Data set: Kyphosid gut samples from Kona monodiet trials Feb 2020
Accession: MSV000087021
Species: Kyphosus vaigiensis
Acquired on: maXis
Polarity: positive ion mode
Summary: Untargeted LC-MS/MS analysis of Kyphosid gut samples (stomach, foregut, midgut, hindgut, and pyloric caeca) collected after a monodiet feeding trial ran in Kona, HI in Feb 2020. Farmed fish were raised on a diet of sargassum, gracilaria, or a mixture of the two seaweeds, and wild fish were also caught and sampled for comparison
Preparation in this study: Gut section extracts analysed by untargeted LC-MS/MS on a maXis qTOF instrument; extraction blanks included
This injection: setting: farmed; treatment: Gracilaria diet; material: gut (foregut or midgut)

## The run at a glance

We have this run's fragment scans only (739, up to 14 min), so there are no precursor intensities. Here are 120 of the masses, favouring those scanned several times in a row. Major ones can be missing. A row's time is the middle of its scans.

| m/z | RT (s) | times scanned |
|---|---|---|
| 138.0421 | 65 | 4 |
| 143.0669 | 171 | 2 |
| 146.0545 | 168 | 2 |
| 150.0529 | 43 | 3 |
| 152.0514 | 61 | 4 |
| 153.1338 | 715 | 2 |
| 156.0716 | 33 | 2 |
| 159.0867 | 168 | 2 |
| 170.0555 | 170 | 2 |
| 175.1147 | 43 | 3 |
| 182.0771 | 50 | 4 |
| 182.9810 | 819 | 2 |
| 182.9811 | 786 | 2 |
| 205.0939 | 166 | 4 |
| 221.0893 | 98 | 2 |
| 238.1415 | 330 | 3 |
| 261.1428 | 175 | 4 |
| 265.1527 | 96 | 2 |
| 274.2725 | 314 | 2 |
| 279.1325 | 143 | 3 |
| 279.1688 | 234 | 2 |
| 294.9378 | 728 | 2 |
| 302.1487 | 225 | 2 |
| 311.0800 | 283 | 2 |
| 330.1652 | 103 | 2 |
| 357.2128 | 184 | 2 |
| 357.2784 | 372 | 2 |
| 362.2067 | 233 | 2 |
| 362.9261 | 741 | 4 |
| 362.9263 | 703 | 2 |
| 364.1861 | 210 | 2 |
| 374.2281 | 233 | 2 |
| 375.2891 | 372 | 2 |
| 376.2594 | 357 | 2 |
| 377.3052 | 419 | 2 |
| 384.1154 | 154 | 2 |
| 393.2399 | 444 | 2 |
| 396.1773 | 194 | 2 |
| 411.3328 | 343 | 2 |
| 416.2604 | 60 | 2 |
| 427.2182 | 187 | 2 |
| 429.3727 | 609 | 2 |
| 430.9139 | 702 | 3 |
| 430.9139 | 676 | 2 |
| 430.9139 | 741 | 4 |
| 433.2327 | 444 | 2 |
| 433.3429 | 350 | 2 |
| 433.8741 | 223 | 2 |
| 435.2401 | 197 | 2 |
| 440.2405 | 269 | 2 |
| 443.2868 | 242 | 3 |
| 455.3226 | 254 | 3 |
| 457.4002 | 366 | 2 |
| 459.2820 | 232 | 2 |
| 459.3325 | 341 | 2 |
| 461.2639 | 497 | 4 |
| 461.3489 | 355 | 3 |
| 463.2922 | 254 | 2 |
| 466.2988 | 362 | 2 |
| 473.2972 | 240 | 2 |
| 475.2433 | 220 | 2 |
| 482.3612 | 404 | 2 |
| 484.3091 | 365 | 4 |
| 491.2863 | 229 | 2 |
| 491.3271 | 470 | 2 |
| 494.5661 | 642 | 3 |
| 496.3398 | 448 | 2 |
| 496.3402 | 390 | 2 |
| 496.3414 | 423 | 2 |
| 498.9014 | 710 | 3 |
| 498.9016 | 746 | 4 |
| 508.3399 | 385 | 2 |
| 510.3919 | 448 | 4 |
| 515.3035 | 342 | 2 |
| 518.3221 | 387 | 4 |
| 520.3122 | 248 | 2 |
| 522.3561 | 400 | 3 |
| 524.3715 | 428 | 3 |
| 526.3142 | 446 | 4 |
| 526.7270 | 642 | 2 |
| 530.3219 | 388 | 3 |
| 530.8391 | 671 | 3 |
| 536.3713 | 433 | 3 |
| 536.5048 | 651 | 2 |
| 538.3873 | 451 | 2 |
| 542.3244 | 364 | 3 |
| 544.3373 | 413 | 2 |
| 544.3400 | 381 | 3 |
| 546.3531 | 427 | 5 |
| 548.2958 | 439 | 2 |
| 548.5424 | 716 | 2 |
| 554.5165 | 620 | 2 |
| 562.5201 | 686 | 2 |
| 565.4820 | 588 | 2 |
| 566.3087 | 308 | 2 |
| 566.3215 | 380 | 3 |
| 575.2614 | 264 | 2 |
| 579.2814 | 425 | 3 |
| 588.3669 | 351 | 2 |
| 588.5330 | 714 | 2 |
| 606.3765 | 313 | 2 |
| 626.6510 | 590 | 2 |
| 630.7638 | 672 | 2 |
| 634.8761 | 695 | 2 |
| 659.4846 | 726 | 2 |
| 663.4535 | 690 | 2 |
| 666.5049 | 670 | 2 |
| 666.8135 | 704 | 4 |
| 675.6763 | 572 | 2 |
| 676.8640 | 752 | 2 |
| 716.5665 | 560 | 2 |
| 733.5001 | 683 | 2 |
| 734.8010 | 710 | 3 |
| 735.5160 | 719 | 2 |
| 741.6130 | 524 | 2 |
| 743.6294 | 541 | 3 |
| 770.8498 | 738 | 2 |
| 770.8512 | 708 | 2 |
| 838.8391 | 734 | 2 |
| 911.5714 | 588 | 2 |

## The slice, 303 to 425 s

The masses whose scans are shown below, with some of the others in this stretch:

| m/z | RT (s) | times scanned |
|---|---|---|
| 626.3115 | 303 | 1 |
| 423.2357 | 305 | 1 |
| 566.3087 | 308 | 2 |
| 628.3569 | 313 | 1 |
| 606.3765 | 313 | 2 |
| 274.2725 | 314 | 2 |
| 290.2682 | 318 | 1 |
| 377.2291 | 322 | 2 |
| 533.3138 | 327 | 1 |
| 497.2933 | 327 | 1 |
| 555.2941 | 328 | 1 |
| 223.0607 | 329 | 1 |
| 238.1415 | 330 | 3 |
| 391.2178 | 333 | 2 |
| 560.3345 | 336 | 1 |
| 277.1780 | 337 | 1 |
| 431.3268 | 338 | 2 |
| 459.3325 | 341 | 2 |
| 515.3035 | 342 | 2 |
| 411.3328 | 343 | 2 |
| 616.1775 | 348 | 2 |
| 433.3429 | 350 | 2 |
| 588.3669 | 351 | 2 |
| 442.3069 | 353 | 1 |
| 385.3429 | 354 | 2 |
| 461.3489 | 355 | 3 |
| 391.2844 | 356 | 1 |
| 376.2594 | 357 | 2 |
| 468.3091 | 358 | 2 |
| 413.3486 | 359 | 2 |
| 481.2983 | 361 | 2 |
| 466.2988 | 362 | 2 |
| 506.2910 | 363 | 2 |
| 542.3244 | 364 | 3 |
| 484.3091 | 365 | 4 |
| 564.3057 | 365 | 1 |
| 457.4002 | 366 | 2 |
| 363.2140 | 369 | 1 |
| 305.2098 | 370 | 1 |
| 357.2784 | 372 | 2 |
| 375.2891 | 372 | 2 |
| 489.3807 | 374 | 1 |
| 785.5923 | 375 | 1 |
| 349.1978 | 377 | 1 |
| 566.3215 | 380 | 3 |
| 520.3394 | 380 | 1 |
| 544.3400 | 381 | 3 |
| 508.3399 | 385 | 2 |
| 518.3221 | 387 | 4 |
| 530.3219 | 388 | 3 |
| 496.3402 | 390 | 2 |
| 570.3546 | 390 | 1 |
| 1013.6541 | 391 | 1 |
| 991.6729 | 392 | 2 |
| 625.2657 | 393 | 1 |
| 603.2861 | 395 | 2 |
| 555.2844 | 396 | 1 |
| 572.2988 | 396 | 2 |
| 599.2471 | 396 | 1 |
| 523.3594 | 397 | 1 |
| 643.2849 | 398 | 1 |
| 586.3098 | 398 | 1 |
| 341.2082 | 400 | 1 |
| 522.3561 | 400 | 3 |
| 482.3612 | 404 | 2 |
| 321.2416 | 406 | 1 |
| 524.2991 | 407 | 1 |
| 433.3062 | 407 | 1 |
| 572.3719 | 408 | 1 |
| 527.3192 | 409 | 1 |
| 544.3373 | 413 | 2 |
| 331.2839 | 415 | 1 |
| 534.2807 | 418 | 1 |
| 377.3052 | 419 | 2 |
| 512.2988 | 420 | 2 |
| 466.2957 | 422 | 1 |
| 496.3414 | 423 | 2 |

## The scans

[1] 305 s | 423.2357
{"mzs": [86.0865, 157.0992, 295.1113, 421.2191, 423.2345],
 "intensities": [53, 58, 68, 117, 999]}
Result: Best ion formula, uncertain: C21H36NaO7+. This ion alone may not settle the call.

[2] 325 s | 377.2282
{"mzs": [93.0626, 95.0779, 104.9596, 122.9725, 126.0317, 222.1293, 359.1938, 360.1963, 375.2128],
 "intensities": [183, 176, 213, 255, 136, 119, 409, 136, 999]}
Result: Best ion formula, uncertain: C20H34NaO5+. A better scan would help confirm this.

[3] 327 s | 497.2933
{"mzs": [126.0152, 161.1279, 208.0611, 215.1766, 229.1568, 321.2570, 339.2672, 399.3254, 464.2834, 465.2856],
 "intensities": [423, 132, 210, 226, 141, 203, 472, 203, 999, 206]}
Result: Ion formula C27H45O6S+; adduct and structure open. A better scan would help confirm this. Some main peaks are unassigned, so the spectrum may be mixed.

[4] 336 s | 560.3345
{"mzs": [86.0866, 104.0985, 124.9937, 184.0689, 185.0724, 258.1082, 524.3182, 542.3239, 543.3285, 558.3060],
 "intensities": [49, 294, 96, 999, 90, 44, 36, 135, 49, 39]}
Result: Ion formula C28H51NO8P+; adduct and structure open. A better scan would help confirm this.

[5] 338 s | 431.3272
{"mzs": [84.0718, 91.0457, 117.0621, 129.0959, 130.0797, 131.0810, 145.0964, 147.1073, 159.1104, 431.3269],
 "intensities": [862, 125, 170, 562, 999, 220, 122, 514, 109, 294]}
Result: Best ion formula, uncertain: C26H43N2O3+. A better scan would help confirm this. Some main peaks are unassigned, so the spectrum may be mixed.

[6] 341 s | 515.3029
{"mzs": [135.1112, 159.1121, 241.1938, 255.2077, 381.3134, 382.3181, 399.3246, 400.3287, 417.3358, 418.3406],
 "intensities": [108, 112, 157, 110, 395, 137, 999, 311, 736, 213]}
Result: Best ion formula, uncertain: C27H47O7S+. A better scan would help confirm this. Some main peaks are unassigned, so the spectrum may be mixed.

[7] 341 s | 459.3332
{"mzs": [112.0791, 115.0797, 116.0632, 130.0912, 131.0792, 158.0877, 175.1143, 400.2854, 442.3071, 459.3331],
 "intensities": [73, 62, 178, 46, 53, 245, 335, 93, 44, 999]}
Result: Best ion formula, uncertain: C26H43N4O3+.

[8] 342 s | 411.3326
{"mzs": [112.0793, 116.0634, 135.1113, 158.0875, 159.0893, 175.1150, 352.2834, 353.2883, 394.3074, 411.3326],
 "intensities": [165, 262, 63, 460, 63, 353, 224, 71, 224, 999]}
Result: Ion formula C22H43N4O3+; adduct and structure open.

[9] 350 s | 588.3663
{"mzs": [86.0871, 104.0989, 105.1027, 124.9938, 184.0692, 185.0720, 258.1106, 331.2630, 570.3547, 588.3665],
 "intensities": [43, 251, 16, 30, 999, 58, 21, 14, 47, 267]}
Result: Best ion formula, uncertain: C30H55NO8P+.

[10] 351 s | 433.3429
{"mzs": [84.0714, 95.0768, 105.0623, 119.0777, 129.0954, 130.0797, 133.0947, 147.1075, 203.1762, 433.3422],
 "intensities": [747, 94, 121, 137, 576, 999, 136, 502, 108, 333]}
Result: Ion formula C26H45N2O3+; adduct and structure open. A better scan would help confirm this. Some main peaks are unassigned, so the spectrum may be mixed.

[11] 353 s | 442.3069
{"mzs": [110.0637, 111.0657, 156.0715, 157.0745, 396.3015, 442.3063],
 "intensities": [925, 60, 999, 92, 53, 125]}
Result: Best ion formula, uncertain: C26H40N3O3+. Some main peaks are unassigned, so the spectrum may be mixed.

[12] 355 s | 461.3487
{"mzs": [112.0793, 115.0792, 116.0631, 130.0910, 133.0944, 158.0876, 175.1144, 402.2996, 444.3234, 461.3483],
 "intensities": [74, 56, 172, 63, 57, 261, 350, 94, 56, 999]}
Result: Ion formula C26H45N4O3+; adduct and structure open.

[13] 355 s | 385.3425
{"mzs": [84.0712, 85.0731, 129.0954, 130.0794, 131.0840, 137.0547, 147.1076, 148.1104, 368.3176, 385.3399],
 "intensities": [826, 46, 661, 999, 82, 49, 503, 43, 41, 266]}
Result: Ion formula C22H45N2O3+; adduct and structure open. A better scan would help confirm this. Some main peaks are unassigned, so the spectrum may be mixed.

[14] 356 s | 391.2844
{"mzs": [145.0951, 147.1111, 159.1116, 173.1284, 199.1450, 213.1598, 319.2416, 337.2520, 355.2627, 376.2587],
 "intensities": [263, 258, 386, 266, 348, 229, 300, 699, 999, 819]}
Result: Ion formula C24H39O4+; adduct and structure open. Some main peaks are unassigned, so the spectrum may be mixed.

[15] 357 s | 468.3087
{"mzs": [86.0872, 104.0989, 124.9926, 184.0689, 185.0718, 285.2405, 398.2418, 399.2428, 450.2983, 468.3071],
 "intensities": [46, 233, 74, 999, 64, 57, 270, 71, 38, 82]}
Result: Best ion formula, uncertain: C22H47NO7P+. A better scan would help confirm this.

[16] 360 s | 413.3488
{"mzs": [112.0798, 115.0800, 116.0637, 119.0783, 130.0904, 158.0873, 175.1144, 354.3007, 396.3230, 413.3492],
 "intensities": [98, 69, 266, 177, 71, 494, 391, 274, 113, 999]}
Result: Ion formula C22H45N4O3+; adduct and structure open.

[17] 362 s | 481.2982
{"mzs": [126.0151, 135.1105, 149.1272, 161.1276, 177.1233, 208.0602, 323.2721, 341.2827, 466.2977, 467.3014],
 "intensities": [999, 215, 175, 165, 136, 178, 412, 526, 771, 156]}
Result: Best ion formula, uncertain: C27H45O5S+. This ion alone may not settle the call. Some main peaks are unassigned, so the spectrum may be mixed.

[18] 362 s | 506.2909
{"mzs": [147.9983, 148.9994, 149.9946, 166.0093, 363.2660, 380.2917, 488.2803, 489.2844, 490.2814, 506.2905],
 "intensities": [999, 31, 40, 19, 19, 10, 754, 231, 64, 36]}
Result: Tentatively Taurolithocholic acid, CC(CCC(=O)NCCS(=O)(=O)O)C1CCC2C3CCC4CC(O)CCC4(C)C3CCC12C (C26H45NO5S, [M+Na]+). Estimated probability 0.54. Likely class: Steroids and steroid derivatives. This ion alone may not settle the call.
Peak formulas, by exact mass:
  m/z 506.2905 precursor
  m/z 488.2803 C26H43NNaO4S+ (loss of H2O)

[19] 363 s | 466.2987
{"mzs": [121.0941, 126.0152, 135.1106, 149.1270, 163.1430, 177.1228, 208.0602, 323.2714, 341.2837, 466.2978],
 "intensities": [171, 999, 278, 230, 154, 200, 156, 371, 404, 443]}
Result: Best ion formula, uncertain: C26H44NO4S+. Some main peaks are unassigned, so the spectrum may be mixed.

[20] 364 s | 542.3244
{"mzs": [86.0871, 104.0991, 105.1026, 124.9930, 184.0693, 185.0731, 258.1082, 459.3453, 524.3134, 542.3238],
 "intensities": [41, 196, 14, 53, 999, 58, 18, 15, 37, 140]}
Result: Ion formula C28H49NO7P+; adduct and structure open.

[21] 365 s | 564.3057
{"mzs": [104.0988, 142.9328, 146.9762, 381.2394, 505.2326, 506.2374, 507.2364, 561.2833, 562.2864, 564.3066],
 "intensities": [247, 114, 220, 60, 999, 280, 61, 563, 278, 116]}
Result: Probably LPC 20:5, C28H48NO7P, as [M+Na]+.

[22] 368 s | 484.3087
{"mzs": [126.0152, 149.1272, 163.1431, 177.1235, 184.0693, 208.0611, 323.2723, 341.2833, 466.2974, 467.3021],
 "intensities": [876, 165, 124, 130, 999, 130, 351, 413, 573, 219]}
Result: Elutes with scan 18, and the two masses fit one molecule, C26H45NO5S, as [M+Na]+ there and [M+H]+ here. From this scan alone: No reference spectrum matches. No confident formula. Mass differences fit H2O to 466.2974.

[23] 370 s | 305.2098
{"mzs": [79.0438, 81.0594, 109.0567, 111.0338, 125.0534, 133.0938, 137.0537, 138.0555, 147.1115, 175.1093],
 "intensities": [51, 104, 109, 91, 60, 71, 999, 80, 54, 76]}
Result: Best ion formula, uncertain: C19H29O3+. A better scan would help confirm this. Some main peaks are unassigned, so the spectrum may be mixed.

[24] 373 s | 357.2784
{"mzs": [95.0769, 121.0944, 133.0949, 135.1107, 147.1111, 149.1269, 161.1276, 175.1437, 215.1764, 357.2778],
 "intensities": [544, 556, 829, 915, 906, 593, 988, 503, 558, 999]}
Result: Ion formula C24H37O2+; adduct and structure open. Some main peaks are unassigned, so the spectrum may be mixed.

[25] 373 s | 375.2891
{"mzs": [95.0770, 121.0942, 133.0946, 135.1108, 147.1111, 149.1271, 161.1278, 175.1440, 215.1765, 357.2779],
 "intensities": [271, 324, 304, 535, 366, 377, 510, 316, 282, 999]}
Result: Ion formula C24H39O3+; adduct and structure open. Some main peaks are unassigned, so the spectrum may be mixed.

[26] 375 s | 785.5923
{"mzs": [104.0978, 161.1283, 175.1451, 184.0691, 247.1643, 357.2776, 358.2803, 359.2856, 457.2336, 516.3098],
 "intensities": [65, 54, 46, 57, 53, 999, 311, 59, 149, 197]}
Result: C48H81O8+; most likely C48H80O8 as [M+H]+. No structure assigned. Estimated probability 0.81.
Peak formulas, by exact mass:
  m/z 516.3098 C30H44O7+•
  m/z 357.2776 C24H37O2+

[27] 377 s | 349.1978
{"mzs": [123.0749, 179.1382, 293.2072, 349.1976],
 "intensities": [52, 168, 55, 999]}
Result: Best ion formula, uncertain: C18H30NaO5+. A better scan would help confirm this.

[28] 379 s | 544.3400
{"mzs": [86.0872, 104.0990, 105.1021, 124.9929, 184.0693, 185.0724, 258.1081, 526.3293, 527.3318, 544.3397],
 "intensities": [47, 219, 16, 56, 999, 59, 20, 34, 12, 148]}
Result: Ion formula C28H51NO7P+; adduct and structure open. A better scan would help confirm this.

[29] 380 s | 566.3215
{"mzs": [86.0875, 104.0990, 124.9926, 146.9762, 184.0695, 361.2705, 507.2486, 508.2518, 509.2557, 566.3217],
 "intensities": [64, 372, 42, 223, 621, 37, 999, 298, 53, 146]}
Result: Ion formula C28H50NNaO7P+; adduct and structure open. A better scan would help confirm this.

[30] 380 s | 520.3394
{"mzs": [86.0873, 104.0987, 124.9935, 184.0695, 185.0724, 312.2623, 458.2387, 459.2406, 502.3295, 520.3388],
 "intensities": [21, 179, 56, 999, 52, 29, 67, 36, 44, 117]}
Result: Ion formula C26H51NO7P+; adduct and structure open. A better scan would help confirm this.

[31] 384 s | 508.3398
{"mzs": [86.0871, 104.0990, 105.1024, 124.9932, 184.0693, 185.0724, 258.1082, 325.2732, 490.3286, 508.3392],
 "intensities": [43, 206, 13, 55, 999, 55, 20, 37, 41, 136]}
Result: Ion formula C25H51NO7P+; adduct and structure open.

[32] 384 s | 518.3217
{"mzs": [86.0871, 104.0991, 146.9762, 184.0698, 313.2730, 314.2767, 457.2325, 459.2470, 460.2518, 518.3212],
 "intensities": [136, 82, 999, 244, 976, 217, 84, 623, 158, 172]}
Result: Tentatively the lipid LPC 16:0 (C24H50NO7P, [M+Na]+). Estimated probability 0.58.
Peak formulas, by exact mass:
  m/z 518.3212 precursor
  m/z 459.2470 C21H41NaO7P+ (loss of C3H9N)
  m/z 313.2730 C19H37O3+

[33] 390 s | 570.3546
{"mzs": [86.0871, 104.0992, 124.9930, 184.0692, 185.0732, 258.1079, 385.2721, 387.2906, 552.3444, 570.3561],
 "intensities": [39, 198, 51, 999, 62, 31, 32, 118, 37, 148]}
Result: Ion formula C30H53NO7P+; adduct and structure open.

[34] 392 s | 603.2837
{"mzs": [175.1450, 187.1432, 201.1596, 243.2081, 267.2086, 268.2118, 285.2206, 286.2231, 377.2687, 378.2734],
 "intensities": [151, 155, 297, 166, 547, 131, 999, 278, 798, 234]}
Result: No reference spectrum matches. No confident formula.

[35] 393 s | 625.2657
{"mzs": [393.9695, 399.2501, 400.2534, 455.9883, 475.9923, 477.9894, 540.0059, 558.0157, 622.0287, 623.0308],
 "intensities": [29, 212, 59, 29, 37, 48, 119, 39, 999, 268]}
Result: Best ion formula, uncertain: C29H46NaO11S+. This ion alone may not settle the call. Some main peaks are unassigned, so the spectrum may be mixed.

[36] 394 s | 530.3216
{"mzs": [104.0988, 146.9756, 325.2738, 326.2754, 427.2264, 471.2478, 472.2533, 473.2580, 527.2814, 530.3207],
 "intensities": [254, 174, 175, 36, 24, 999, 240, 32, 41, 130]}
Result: Probably LPC 17:1, C25H50NO7P, as [M+Na]+. Estimated probability 0.80.
Peak formulas, by exact mass:
  m/z 530.3207 precursor
  m/z 471.2478 C22H41NaO7P+ (loss of C3H9N)
  m/z 325.2738 C20H37O3+

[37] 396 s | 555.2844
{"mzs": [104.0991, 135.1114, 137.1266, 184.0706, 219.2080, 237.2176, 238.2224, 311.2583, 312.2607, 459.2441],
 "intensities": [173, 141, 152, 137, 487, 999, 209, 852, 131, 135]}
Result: Best ion formula, uncertain: C25H47O11S+. A better scan would help confirm this. Some main peaks are unassigned, so the spectrum may be mixed.

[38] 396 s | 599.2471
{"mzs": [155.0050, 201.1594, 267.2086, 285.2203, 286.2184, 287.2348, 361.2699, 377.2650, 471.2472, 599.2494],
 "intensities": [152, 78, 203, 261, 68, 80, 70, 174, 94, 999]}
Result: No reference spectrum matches. No confident formula.

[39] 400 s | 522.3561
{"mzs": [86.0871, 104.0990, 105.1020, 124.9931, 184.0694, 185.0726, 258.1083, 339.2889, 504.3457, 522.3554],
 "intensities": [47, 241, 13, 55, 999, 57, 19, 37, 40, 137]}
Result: Ion formula C26H53NO7P+; adduct and structure open.

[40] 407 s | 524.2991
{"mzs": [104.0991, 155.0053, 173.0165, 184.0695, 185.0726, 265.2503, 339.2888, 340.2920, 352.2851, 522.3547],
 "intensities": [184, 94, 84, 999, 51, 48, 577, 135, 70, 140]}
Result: Best ion formula, uncertain: C24H47NO9P+. This ion alone may not settle the call.

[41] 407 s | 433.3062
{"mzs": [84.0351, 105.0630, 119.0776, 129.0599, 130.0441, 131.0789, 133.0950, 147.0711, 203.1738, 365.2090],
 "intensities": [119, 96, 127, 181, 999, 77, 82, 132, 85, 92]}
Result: Ion formula C25H41N2O4+; adduct and structure open. A better scan would help confirm this. Some main peaks are unassigned, so the spectrum may be mixed.

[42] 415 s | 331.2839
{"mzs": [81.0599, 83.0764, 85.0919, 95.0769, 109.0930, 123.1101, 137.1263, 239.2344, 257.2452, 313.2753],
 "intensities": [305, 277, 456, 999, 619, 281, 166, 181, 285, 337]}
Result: Best ion formula, uncertain: C19H39O4+. Some main peaks are unassigned, so the spectrum may be mixed.

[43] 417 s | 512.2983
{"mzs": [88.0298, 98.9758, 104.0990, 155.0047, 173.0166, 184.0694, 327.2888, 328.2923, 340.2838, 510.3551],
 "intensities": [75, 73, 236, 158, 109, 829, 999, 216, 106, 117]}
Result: Tentatively the lipid LPS 17:0 (C23H46NO9P, [M+H]+).

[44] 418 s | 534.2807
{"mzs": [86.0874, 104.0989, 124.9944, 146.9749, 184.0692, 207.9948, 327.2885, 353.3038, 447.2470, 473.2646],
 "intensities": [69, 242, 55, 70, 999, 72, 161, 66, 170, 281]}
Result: Elutes with scan 43, and together they fit one molecule, C23H46NO9P, as [M+H]+ there and [M+Na]+ here. So this ion is probably C23H46NNaO9P+.

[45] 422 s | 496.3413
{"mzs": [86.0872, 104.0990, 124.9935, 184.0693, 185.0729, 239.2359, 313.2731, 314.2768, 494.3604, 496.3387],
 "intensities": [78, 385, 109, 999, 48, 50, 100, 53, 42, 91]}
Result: Best ion formula, uncertain: C24H51NO7P+.

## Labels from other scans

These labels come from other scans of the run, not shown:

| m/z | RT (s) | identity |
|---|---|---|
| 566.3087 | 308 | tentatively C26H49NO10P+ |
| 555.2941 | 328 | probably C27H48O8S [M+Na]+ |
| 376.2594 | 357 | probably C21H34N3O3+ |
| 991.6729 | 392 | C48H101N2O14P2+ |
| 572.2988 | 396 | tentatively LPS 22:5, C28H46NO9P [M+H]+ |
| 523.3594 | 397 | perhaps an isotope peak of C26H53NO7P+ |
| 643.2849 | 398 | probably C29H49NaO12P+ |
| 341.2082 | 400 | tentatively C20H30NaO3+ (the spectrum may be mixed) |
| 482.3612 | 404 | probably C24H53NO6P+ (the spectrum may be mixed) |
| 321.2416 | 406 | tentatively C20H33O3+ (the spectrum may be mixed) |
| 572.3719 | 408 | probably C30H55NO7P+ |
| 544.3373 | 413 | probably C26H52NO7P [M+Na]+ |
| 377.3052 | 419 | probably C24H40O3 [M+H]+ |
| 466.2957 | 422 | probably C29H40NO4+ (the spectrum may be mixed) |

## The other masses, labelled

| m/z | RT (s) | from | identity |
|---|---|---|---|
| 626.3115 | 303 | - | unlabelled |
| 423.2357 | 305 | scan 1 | tentatively C21H36NaO7+ |
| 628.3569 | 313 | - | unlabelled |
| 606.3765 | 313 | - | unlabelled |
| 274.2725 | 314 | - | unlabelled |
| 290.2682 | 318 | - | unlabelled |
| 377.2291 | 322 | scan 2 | tentatively C20H34NaO5+ |
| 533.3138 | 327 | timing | probably [M+H]+ of the molecule that gives 555.2941 (C27H48O8S) |
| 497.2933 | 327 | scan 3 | probably C27H45O6S+ (the spectrum may be mixed) |
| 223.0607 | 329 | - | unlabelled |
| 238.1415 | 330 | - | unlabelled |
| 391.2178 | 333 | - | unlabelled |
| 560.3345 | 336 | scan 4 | probably C28H51NO8P+ |
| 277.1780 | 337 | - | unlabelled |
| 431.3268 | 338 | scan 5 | tentatively C26H43N2O3+ (the spectrum may be mixed) |
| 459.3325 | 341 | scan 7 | tentatively C26H43N4O3+ |
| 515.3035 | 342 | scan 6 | tentatively C27H47O7S+ (the spectrum may be mixed) |
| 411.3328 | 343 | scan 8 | probably C22H43N4O3+ |
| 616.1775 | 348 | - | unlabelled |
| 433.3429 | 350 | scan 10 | probably C26H45N2O3+ (the spectrum may be mixed) |
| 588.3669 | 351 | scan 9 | tentatively C30H55NO8P+ |
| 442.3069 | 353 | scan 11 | tentatively C26H40N3O3+ (the spectrum may be mixed) |
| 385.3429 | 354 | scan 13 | probably C22H45N2O3+ (the spectrum may be mixed) |
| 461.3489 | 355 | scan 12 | probably C26H45N4O3+ |
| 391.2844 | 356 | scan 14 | probably C24H39O4+ (the spectrum may be mixed) |
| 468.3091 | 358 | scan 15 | tentatively C22H47NO7P+ |
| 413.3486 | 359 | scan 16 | probably C22H45N4O3+ |
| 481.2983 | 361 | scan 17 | tentatively C27H45O5S+ (the spectrum may be mixed) |
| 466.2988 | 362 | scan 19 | tentatively C26H44NO4S+ (the spectrum may be mixed) |
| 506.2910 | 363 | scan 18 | tentatively Taurolithocholic acid, C26H45NO5S [M+Na]+ |
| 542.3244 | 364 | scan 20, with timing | probably [M+H]+ of the molecule that gives 564.3057 (likely LPC 20:5) |
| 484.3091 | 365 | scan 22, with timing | probably [M+H]+ of the molecule that gives 506.2910 (tentatively Taurolithocholic acid) |
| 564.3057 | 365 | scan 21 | likely LPC 20:5, C28H48NO7P [M+Na]+ |
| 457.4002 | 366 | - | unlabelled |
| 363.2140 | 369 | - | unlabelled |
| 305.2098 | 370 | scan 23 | tentatively C19H29O3+ (the spectrum may be mixed) |
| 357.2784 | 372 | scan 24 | probably C24H37O2+ (the spectrum may be mixed) |
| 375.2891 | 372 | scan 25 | probably C24H39O3+ (the spectrum may be mixed) |
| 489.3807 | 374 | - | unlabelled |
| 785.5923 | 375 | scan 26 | probably C48H80O8 [M+H]+ |
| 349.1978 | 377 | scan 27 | tentatively C18H30NaO5+ |
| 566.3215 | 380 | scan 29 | probably C28H50NNaO7P+ |
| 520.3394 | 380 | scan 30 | probably C26H51NO7P+ |
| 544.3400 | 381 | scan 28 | probably C28H51NO7P+ |
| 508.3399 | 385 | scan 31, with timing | probably [M+H]+ of the molecule that gives 530.3219 (likely LPC 17:1) |
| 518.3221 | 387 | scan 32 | tentatively LPC 16:0, C24H50NO7P [M+Na]+ |
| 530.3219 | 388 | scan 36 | likely LPC 17:1, C25H50NO7P [M+Na]+ |
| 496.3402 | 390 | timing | probably [M+H]+ of the molecule that gives 518.3221 (tentatively LPC 16:0) |
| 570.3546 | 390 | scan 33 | probably C30H53NO7P+ |
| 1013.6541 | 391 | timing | probably [2M+Na]+ of the molecule that gives 518.3221 (tentatively LPC 16:0) |
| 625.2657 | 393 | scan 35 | tentatively C29H46NaO11S+ (the spectrum may be mixed) |
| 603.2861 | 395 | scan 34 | unlabelled |
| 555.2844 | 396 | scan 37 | tentatively C25H47O11S+ (the spectrum may be mixed) |
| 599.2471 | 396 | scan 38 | unlabelled |
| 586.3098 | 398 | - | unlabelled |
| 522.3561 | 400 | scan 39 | probably C26H53NO7P+ |
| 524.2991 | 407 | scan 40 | tentatively C24H47NO9P+ |
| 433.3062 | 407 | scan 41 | probably C25H41N2O4+ (the spectrum may be mixed) |
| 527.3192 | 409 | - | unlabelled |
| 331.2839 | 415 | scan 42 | tentatively C19H39O4+ (the spectrum may be mixed) |
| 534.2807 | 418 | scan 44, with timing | probably [M+Na]+ of the molecule that gives 512.2988 (tentatively LPS 17:0) |
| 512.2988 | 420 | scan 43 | tentatively LPS 17:0, C23H46NO9P [M+H]+ |
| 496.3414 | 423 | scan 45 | tentatively C24H51NO7P+ |

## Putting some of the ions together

- At 328 s, 2 masses probably come from one molecule, C27H48O8S: 555.2941 [M+Na]+ and 533.3138 [M+H]+.
- At 363 s, 2 masses probably come from one molecule, tentatively Taurolithocholic acid (C26H45NO5S): 506.2910 [M+Na]+ and 484.3091 [M+H]+.
- At 365 s, 2 masses probably come from one molecule, likely LPC 20:5 (C28H48NO7P): 564.3057 [M+Na]+ and 542.3244 [M+H]+.
- At 387 s, 3 masses probably come from one molecule, tentatively LPC 16:0 (C24H50NO7P): 518.3221 [M+Na]+, 496.3402 [M+H]+ and 1013.6541 [2M+Na]+.
- At 388 s, 2 masses probably come from one molecule, likely LPC 17:1 (C25H50NO7P): 530.3219 [M+Na]+ and 508.3399 [M+H]+.
- At 420 s, 2 masses probably come from one molecule, tentatively LPS 17:0 (C23H46NO9P): 512.2988 [M+H]+ and 534.2807 [M+Na]+.